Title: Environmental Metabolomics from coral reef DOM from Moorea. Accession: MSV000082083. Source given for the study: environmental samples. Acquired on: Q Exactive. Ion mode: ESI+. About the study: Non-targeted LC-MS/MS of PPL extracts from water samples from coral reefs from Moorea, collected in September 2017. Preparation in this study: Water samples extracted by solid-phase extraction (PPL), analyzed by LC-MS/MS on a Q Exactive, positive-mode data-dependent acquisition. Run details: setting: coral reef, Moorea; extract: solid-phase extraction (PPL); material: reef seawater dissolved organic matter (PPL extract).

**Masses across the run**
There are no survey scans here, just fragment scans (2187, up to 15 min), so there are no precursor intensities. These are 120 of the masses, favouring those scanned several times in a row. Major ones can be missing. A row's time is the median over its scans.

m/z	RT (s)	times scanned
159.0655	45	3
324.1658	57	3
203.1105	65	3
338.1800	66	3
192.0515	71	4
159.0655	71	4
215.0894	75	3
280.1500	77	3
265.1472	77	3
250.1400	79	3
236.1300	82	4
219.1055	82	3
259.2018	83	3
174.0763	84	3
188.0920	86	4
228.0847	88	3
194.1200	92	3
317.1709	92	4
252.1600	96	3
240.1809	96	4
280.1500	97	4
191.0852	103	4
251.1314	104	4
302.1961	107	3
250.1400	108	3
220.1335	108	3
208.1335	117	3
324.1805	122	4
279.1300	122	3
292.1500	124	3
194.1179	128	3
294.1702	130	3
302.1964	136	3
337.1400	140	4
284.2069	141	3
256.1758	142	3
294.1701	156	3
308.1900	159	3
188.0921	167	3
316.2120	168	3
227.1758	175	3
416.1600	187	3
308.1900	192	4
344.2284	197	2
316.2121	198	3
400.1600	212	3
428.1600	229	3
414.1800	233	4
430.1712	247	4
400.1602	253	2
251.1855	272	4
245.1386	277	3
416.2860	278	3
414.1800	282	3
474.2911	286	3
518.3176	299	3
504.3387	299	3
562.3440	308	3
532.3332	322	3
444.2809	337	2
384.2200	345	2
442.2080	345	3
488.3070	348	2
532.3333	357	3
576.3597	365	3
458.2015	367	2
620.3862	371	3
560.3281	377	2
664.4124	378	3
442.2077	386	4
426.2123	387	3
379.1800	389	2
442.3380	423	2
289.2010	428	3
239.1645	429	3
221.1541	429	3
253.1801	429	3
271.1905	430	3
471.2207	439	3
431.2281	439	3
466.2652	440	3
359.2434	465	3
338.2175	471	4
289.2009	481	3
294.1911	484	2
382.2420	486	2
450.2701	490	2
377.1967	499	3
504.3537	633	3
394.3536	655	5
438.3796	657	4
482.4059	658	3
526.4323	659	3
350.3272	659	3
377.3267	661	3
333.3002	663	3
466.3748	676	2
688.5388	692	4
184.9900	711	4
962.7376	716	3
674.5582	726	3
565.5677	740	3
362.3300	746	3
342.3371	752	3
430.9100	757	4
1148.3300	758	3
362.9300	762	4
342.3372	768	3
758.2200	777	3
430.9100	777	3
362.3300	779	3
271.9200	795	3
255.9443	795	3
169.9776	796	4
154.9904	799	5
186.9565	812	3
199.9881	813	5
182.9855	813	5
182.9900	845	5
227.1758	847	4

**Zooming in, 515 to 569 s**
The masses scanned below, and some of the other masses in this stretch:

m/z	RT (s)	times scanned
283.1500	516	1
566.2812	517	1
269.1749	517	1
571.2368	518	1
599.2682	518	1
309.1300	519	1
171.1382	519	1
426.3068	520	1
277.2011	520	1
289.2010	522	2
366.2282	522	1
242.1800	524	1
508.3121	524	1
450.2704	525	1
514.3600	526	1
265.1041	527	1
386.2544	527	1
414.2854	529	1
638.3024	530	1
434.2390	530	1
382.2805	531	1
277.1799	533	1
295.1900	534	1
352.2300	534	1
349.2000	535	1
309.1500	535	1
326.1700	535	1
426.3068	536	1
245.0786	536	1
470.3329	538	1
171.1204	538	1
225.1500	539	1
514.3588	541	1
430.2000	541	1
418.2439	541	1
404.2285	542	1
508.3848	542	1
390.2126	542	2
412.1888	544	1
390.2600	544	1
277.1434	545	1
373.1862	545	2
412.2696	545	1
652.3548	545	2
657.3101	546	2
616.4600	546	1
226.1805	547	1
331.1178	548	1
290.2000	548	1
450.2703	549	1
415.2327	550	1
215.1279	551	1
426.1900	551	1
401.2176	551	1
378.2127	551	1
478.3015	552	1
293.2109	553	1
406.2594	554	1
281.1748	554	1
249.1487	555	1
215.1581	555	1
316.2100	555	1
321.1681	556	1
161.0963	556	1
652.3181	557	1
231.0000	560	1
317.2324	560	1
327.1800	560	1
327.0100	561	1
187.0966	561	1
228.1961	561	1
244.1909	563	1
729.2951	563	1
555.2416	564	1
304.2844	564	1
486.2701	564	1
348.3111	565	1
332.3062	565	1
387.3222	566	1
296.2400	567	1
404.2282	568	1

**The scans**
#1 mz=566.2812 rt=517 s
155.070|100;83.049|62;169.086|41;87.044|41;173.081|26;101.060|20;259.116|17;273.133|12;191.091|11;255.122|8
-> Ion C25H44NO13+, likely [M+NH4]+ of C25H40O13; structure open. (p = 1.00). Class: Carboxylic acids and derivatives.
Peaks:
  m/z 83.049 C5H7O+
  m/z 87.044 C4H7O2+
  m/z 101.060 C5H9O2+
  m/z 155.070 C8H11O3+
  m/z 169.086 C9H13O3+
  m/z 173.081 C8H13O4+
  m/z 191.091 C8H15O5+
  m/z 255.122 C13H19O5+
  m/z 273.133 C13H21O6+

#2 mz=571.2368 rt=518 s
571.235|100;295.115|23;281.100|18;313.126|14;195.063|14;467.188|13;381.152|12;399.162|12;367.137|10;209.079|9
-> Appears at about the same time as scan 1, and together they fit one molecule, C25H40O13, as [M+NH4]+ there and [M+Na]+ here. That would make the ion C25H40NaO13+.
Peaks:
  m/z 195.063 C8H12NaO4+
  m/z 209.079 C9H14NaO4+
  m/z 281.100 C12H18NaO6+
  m/z 295.115 C13H20NaO6+
  m/z 313.126 C13H22NaO7+
  m/z 367.137 C16H24NaO8+
  m/z 381.152 C17H26NaO8+ loss of C8H14O5
  m/z 399.162 C17H28NaO9+ loss of C8H12O4
  m/z 467.188 C21H32NaO10+ loss of C4H8O3
  m/z 571.235 precursor
Chance of each structure for C25H40O13 [M+Na]+:
  COC(=O)CC(C)OC(=O)CC(C)OC(=O)CC(C)OC(=O)CC(C)OC(=O)CC(C)OC(=O)CC(C)O (in silico), p=0.08
  CCC(O)C(=O)OC(CC)C(=O)OC(CC)C(=O)OC(CC)C(=O)OC(CC)C(=O)OC(CC)C(=O)OC, p=0.05
  something else, p=0.87

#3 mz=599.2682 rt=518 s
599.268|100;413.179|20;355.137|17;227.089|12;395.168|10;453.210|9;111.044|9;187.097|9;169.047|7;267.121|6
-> Ion C27H44NaO13+, likely [M+Na]+ of C27H44O13; structure open. (p = 0.99). Class: Carboxylic acids and derivatives.
Peaks:
  m/z 111.044 C6H7O2+
  m/z 169.047 C6H10NaO4+
  m/z 187.097 C9H15O4+
  m/z 227.089 C9H16NaO5+
  m/z 267.121 C12H20NaO5+
  m/z 355.137 C15H24NaO8+
  m/z 395.168 C18H28NaO8+
  m/z 413.179 C18H30NaO9+ loss of C9H14O4
  m/z 453.210 C21H34NaO9+ loss of C6H10O4
  m/z 599.268 precursor

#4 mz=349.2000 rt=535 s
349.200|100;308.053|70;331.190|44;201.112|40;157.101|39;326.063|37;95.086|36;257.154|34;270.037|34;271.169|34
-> Tentative composition C20H29O5+. This scan alone may not settle the call. (p = 0.59).
Peaks:
  m/z 95.086 C7H11+
  m/z 157.101 C12H13+ loss of C8H16O5
  m/z 201.112 C10H17O4+ loss of C10H12O
  m/z 257.154 C17H21O2+ loss of C3H8O3
  m/z 271.169 C18H23O2+ loss of C2H6O3
  m/z 331.190 C20H27O4+ loss of H2O
  m/z 349.200 precursor

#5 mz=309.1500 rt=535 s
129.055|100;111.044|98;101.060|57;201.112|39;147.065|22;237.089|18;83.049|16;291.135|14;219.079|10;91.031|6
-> Low-mass fragments fit 147.065 C6H11O4+, 129.055 C6H9O3+, 111.044 C6H7O2+, 101.060 C5H9O2+, 83.049 C5H7O+.

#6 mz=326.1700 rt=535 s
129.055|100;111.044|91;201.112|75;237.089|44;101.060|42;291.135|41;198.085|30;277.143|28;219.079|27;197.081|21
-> Low-mass fragments fit 129.055 C6H9O3+, 111.044 C6H7O2+, 101.060 C5H9O2+.

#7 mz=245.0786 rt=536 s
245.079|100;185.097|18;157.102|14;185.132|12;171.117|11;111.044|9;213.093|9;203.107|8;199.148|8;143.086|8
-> Tentative composition C12H14NaO4+. (p = 0.85).
Peaks:
  m/z 111.044 C6H7O2+ loss of C6H7NaO2
  m/z 143.086 C11H11+ loss of CH3NaO4
  m/z 245.079 precursor

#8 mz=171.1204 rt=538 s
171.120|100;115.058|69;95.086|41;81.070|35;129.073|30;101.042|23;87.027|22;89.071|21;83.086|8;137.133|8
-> Ion C10H19S+, likely [M+H]+ of C10H18S; structure open. (p = 0.75).
Peaks:
  m/z 81.070 C6H9+ loss of C4H10S
  m/z 83.086 C6H11+ loss of C4H8S
  m/z 87.027 C4H7S+ loss of C6H12
  m/z 95.086 C7H11+ loss of C3H8S
  m/z 101.042 C5H9S+ loss of C5H10
  m/z 115.058 C6H11S+ loss of C4H8
  m/z 129.073 C7H13S+ loss of C3H6
  m/z 137.133 C10H17+ loss of H2S
  m/z 171.120 precursor

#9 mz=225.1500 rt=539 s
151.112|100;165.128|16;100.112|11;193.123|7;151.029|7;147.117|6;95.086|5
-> Precursor loses C2H4O2 to 165.128. Low-mass fragments fit 165.128 C11H17O+, 151.112 C10H15O+, 147.117 C11H15+.

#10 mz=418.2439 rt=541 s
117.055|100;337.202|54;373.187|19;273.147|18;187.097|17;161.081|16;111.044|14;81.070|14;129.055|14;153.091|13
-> Ion C20H36NO8+, likely [M+NH4]+ of C20H32O8; structure open. This scan alone may not settle the call. (p = 0.78).
Peaks:
  m/z 81.070 C6H9+
  m/z 111.044 C6H7O2+
  m/z 117.055 C5H9O3+
  m/z 129.055 C6H9O3+
  m/z 153.091 C9H13O2+
  m/z 161.081 C7H13O4+
  m/z 187.097 C9H15O4+
  m/z 337.202 C19H29O5+
  m/z 373.187 C18H29O8+ loss of C2H7N

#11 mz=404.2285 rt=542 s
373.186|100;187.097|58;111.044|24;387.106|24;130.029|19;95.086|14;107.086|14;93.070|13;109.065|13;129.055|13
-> Tentative composition C19H34NO8+. (p = 0.75).
Peaks:
  m/z 93.070 C7H9+
  m/z 95.086 C7H11+
  m/z 107.086 C8H11+
  m/z 109.065 C7H9O+
  m/z 111.044 C6H7O2+
  m/z 129.055 C6H9O3+
  m/z 187.097 C9H15O4+
  m/z 373.186 C18H29O8+ loss of CH5N

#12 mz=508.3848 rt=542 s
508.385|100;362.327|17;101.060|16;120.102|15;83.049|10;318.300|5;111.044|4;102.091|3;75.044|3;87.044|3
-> Precursor loses C6H10O4 to 362.327. Formula candidates: C26H54NO8+, score 0.80. If C26H54NO8+: peaks explained: 362.327 C20H44NO4+, 318.300 C18H40NO3+, 111.044 C6H7O2+, 101.060 C5H9O2+, 87.044 C4H7O2+, 83.049 C5H7O+, 75.044 C3H7O2+.

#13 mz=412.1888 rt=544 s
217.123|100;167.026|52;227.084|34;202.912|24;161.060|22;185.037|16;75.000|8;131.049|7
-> Ion C21H31ClNO5+, likely [M+NH4]+ of C21H27ClO5; structure open. (p = 0.78).
Peaks:
  m/z 75.000 C3H4Cl+
  m/z 131.049 C9H7O+
  m/z 161.060 C10H9O2+
  m/z 167.026 C9H8ClO+
  m/z 185.037 C9H10ClO2+
  m/z 217.123 C14H17O2+ loss of C7H14ClNO3
  m/z 227.084 C12H16ClO2+ loss of C9H15NO3

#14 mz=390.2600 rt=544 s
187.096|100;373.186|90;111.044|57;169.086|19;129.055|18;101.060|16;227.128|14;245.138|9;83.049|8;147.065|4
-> Low-mass fragments fit 129.055 C6H9O3+, 111.044 C6H7O2+, 101.060 C5H9O2+, 83.049 C5H7O+.

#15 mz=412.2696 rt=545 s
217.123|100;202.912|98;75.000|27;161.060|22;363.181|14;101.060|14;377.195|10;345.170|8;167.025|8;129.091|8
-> Tentative composition C22H38NO6+. Some main peaks are unassigned, so the spectrum may be mixed.

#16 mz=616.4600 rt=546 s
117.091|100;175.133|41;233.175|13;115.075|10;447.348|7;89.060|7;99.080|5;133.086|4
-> Low-mass fragments fit 117.091 C6H13O2+, 115.075 C6H11O2+, 99.080 C6H11O+, 89.060 C4H9O2+. Formula candidates: C34H66NO6S+, score 0.21.

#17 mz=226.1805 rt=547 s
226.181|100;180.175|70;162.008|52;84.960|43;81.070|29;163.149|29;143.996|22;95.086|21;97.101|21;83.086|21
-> Tentative composition C13H24NO2+. (p = 0.80).
Peaks:
  m/z 81.070 C6H9+ loss of C7H15NO2
  m/z 83.086 C6H11+ loss of C7H13NO2
  m/z 95.086 C7H11+ loss of C6H13NO2
  m/z 97.101 C7H13+ loss of C6H11NO2
  m/z 163.149 C12H19+ loss of CH5NO2
  m/z 180.175 C12H22N+ loss of CH2O2
  m/z 226.181 precursor

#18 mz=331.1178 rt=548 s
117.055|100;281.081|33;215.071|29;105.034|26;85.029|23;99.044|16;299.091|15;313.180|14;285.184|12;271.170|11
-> Ion C18H19O6+, likely [M+H]+ of C18H18O6; structure open. (p = 0.90). Class: Benzene and substituted derivatives.
Peaks:
  m/z 85.029 C4H5O2+
  m/z 99.044 C5H7O2+
  m/z 105.034 C7H5O+
  m/z 117.055 C5H9O3+
  m/z 215.071 C13H11O3+ loss of C5H8O3
  m/z 281.081 C17H13O4+
  m/z 299.091 C17H15O5+ loss of CH4O

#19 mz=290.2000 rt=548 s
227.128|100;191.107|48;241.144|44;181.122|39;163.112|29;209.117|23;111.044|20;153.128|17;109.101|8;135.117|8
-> Low-mass fragments fit 153.128 C10H17O+, 109.101 C8H13+.

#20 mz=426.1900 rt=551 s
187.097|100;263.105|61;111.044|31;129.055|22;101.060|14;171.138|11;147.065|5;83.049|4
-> Ion C18H33ClNO8+, likely [M+NH4]+ of C18H29ClO8; structure open. Another ion of the same compound would help confirm this. (p = 0.83).
Peaks:
  m/z 83.049 C5H7O+
  m/z 101.060 C5H9O2+
  m/z 111.044 C6H7O2+
  m/z 129.055 C6H9O3+
  m/z 147.065 C6H11O4+
  m/z 171.138 C10H19O2+
  m/z 187.097 C9H15O4+
  m/z 263.105 C12H20ClO4+ loss of C6H13NO4

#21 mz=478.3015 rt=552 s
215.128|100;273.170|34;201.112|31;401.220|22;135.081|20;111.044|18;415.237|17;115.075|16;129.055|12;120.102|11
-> Ion C23H44NO9+, likely [M+NH4]+ of C23H40O9; structure open. (p = 0.81).
Peaks:
  m/z 111.044 C6H7O2+
  m/z 115.075 C6H11O2+
  m/z 129.055 C6H9O3+
  m/z 135.081 C9H11O+
  m/z 201.112 C10H17O4+
  m/z 215.128 C11H19O4+
  m/z 273.170 C14H25O5+

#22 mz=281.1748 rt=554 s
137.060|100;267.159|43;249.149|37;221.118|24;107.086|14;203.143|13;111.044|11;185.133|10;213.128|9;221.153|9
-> Ion C16H25O4+, likely [M+H]+ of C16H24O4; structure open. (p = 0.86).
Peaks:
  m/z 107.086 C8H11+ loss of C8H14O4
  m/z 111.044 C6H7O2+ loss of C10H18O2
  m/z 137.060 C8H9O2+ loss of C8H16O2
  m/z 185.133 C14H17+
  m/z 203.143 C14H19O+ loss of C2H6O3
  m/z 213.128 C15H17O+
  m/z 221.118 C13H17O3+ loss of C3H8O
  m/z 249.149 C15H21O3+ loss of CH4O
  m/z 267.159 C15H23O4+ loss of CH2

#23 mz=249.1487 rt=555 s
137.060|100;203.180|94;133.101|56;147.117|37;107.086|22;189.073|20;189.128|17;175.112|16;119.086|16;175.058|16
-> Ion C15H21O3+, likely [M+H]+ of C15H20O3; structure open. (p = 0.77).
Peaks:
  m/z 107.086 C8H11+ loss of C7H10O3
  m/z 119.086 C9H11+ loss of C6H10O3
  m/z 133.101 C10H13+ loss of C5H8O3
  m/z 137.060 C8H9O2+ loss of C7H12O
  m/z 147.117 C11H15+ loss of C4H6O3
  m/z 175.112 C12H15O+ loss of C3H6O2
  m/z 189.128 C13H17O+ loss of C2H4O2

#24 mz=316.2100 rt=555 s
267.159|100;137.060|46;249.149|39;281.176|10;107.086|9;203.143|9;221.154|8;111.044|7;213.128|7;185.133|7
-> Low-mass fragments fit 111.044 C6H7O2+, 107.086 C8H11+.

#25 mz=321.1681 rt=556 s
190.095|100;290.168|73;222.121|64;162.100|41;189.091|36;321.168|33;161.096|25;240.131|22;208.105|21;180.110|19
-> Tentative composition C16H26NaO5+. This scan alone may not settle the call.

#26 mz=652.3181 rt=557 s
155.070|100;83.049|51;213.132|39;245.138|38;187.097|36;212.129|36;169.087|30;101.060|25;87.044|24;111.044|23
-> The ion is C29H50NO15+. (p = 0.96). Class: Carboxylic acids and derivatives. This scan alone may not settle the call.
Peaks:
  m/z 83.049 C5H7O+
  m/z 87.044 C4H7O2+
  m/z 101.060 C5H9O2+
  m/z 111.044 C6H7O2+
  m/z 155.070 C8H11O3+
  m/z 169.087 C9H13O3+
  m/z 187.097 C9H15O4+
  m/z 212.129 C11H18NO3+
  m/z 245.138 C12H21O5+

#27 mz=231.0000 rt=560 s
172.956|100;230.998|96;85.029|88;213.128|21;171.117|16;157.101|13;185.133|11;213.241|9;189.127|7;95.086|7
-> Ion C10H9Cl2O2+, likely [M+H]+ of C10H8Cl2O2; structure open. (p = 0.76).
Peaks:
  m/z 85.029 C4H5O2+ loss of C6H4Cl2
  m/z 172.956 C7H3Cl2O+ loss of C3H6O
  m/z 230.998 precursor
Chance of each structure for C10H8Cl2O2 [M+H]+:
  1-(2,4-dichlorophenyl)butane-1,3-dione, CC(=O)CC(=O)c1ccc(Cl)cc1Cl, p=0.06
  1-(2,6-dichlorophenyl)butane-1,3-dione, CC(=O)CC(=O)c1c(Cl)cccc1Cl, p=0.05
  something else, p=0.89

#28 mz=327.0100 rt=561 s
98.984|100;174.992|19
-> Tentative composition C9H19Cl3O4P+. (p = 0.80).
Chance of each structure for C9H18Cl3O4P [M+H]+:
  Tris(2-chloropropyl) phosphate, CC(Cl)COP(=O)(OCC(C)Cl)OCC(C)Cl, p=0.38
  Tris(1-chloro-2-propyl)phosphate, CC(CCl)OP(=O)(OC(C)CCl)OC(C)CCl, p=0.17
  bis(1-chloropropan-2-yl) 2-chloropropyl phosphate, CC(Cl)COP(=O)(OC(C)CCl)OC(C)CCl, p=0.06
  1-chloropropan-2-yl bis(2-chloropropyl) phosphate, CC(Cl)COP(=O)(OCC(C)Cl)OC(C)CCl, p=0.04
  Tris(3-chloropropyl) phosphate, O=P(OCCCCl)(OCCCCl)OCCCCl, p=0.04
  something else, p=0.31

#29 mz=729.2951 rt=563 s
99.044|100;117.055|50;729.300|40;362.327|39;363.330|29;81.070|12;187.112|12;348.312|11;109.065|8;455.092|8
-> Ion C32H50NaO17+, likely [M+Na]+ of C32H50O17; structure open. (p = 0.84). Class: Carboxylic acids and derivatives. This scan alone may not settle the call.
Peaks:
  m/z 81.070 C6H9+
  m/z 99.044 C5H7O2+
  m/z 109.065 C7H9O+
  m/z 117.055 C5H9O3+
  m/z 187.112 C13H15O+
  m/z 729.300 precursor
Chance of each structure for C32H50O17 [M+Na]+:
  CC(O)CC(=O)OC(C)CC(=O)OC(C)CC(=O)OC(C)CC(=O)OC(C)CC(=O)OC(C)CC(=O)OC(C)CC(=O)OC(C)CC(=O)O (in silico), p=0.14
  something else, p=0.86

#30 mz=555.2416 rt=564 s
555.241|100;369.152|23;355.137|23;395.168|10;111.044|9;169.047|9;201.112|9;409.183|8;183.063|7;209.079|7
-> Ion C25H40NaO12+, likely [M+Na]+ of C25H40O12; structure open. (p = 0.98).
Peaks:
  m/z 111.044 C6H7O2+
  m/z 169.047 C6H10NaO4+
  m/z 183.063 C7H12NaO4+
  m/z 201.112 C10H17O4+
  m/z 209.079 C9H14NaO4+
  m/z 355.137 C15H24NaO8+
  m/z 369.152 C16H26NaO8+ loss of C9H14O4
  m/z 395.168 C18H28NaO8+ loss of C7H12O4
  m/z 409.183 C19H30NaO8+ loss of C6H10O4
  m/z 555.241 precursor

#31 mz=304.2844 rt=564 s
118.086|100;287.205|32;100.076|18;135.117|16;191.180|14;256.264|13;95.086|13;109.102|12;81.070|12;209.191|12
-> Tentative composition C17H38NO3+. This scan alone may not settle the call. (p = 0.84).
Peaks:
  m/z 81.070 C6H9+
  m/z 95.086 C7H11+
  m/z 100.076 C5H10NO+
  m/z 109.102 C8H13+
  m/z 118.086 C5H12NO2+ loss of C12H26O
  m/z 135.117 C10H15+
  m/z 191.180 C14H23+
  m/z 209.191 C14H25O+
  m/z 256.264 C16H34NO+ loss of CH4O2

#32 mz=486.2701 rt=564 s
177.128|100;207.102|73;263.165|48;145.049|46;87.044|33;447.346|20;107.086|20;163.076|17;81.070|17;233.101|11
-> Ion C24H40NO9+, likely [M+NH4]+ of C24H36O9; structure open. (p = 0.95). Class: Benzene and substituted derivatives.
Peaks:
  m/z 81.070 C6H9+
  m/z 87.044 C4H7O2+
  m/z 107.086 C8H11+
  m/z 145.049 C6H9O4+
  m/z 163.076 C10H11O2+
  m/z 177.128 C12H17O+
  m/z 207.102 C12H15O3+
  m/z 263.165 C16H23O3+

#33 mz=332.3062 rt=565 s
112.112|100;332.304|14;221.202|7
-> Tentative composition C21H38N3+. (p = 0.81).
Peaks:
  m/z 112.112 C7H14N+
  m/z 221.202 C14H25N2+ loss of C7H13N
  m/z 332.304 precursor

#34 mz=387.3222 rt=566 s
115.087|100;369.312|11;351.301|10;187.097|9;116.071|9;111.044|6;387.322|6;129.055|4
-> [M+H]+ of C21H42N2O4; a weak lead is 3-hydroxyhexadecanoyl ornithine, CCCCCCCCCCCCCC(O)CC(=O)NC(CCCN)C(=O)O or something close to it. (p = 0.61). Class: Carboxylic acids and derivatives.
Peaks:
  m/z 111.044 C6H7O2+
  m/z 115.087 C5H11N2O+
  m/z 116.071 C5H10NO2+
  m/z 129.055 C6H9O3+
  m/z 187.097 C9H15O4+
  m/z 351.301 C21H39N2O2+ loss of 2 H2O
  m/z 369.312 C21H41N2O3+ loss of H2O
  m/z 387.322 precursor

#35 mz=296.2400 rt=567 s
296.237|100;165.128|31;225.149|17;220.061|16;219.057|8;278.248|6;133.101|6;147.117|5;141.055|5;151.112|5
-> No annotation.

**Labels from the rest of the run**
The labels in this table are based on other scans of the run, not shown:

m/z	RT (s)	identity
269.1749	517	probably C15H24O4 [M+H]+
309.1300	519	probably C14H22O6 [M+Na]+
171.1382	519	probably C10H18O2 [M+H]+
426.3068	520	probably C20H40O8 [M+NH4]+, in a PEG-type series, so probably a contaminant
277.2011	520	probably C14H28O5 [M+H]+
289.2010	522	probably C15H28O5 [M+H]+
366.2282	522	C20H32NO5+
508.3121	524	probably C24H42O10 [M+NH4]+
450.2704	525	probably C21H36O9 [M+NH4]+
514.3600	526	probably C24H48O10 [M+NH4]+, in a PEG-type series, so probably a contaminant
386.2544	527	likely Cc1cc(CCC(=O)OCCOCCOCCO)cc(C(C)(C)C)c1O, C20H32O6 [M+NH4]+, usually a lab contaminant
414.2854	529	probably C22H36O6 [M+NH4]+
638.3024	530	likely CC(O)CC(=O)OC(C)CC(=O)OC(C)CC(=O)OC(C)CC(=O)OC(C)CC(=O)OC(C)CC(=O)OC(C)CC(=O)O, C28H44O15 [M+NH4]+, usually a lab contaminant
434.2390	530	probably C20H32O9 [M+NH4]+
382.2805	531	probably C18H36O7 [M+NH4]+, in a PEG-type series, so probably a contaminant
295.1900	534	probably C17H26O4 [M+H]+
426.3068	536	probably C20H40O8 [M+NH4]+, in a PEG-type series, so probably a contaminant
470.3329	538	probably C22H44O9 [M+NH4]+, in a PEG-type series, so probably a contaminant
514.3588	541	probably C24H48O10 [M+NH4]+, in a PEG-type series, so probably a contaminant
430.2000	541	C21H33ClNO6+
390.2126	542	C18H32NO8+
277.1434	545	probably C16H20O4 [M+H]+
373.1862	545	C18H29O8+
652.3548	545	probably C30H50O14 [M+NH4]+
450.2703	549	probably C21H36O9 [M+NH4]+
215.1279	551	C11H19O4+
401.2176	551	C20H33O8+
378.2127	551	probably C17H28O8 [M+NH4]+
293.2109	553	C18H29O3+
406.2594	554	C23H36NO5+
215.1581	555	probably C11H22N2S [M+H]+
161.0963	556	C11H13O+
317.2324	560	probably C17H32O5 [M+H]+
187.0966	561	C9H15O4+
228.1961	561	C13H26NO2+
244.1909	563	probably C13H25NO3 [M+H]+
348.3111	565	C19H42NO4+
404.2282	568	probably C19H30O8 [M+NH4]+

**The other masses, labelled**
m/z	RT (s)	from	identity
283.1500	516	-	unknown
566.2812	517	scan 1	probably C25H40O13 [M+NH4]+
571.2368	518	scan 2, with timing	probably [M+Na]+ of the molecule that gives 566.2812 (C25H40O13)
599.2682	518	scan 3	probably C27H44O13 [M+Na]+
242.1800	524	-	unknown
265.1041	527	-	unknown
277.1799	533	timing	probably [M+H-H2O]+ of the molecule that gives 295.1900 (C17H26O4)
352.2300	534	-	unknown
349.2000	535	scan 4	tentatively C20H29O5+
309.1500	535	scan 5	unknown
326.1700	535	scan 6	unknown
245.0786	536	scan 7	tentatively C12H14NaO4+
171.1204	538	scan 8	probably C10H18S [M+H]+
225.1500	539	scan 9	unknown
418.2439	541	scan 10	probably C20H32O8 [M+NH4]+
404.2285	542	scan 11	tentatively C19H34NO8+
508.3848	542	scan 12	unknown
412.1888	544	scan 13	probably C21H27ClO5 [M+NH4]+
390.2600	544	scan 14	unknown
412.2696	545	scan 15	tentatively C22H38NO6+ (the spectrum may be mixed)
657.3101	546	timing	probably [M+Na]+ of the molecule that gives 652.3548 (C30H50O14)
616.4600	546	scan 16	unknown
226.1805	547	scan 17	tentatively C13H24NO2+
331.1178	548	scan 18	probably C18H18O6 [M+H]+
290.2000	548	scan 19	unknown
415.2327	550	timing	probably [M+H-H2O]+ of the molecule that gives 450.2703 (C21H36O9)
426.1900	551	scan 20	probably C18H29ClO8 [M+NH4]+
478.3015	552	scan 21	probably C23H40O9 [M+NH4]+
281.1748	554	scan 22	probably C16H24O4 [M+H]+
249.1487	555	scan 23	probably C15H20O3 [M+H]+
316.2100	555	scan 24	unknown
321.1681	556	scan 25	tentatively C16H26NaO5+
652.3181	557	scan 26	probably C29H50NO15+
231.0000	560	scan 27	probably C10H8Cl2O2 [M+H]+
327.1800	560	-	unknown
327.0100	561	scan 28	tentatively C9H19Cl3O4P+
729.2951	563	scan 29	probably C32H50O17 [M+Na]+
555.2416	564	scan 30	probably C25H40O12 [M+Na]+
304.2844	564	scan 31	tentatively C17H38NO3+
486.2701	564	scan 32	probably C24H36O9 [M+NH4]+
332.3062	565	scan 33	tentatively C21H38N3+
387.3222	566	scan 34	tentatively 3-hydroxyhexadecanoyl ornithine or an isomer, C21H42N2O4 [M+H]+
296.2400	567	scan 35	unknown

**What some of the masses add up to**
- At 517 s, 2 masses probably come from one molecule, C25H40O13: 566.2812 [M+NH4]+ and 571.2368 [M+Na]+.
- At 534 s, 2 masses probably come from one molecule, C17H26O4: 295.1900 [M+H]+ and 277.1799 [M+H-H2O]+.
- At 545 s, 2 masses probably come from one molecule, C30H50O14: 652.3548 [M+NH4]+ and 657.3101 [M+Na]+.
- At 549 s, 2 masses probably come from one molecule, C21H36O9: 450.2703 [M+NH4]+ and 415.2327 [M+H-H2O]+.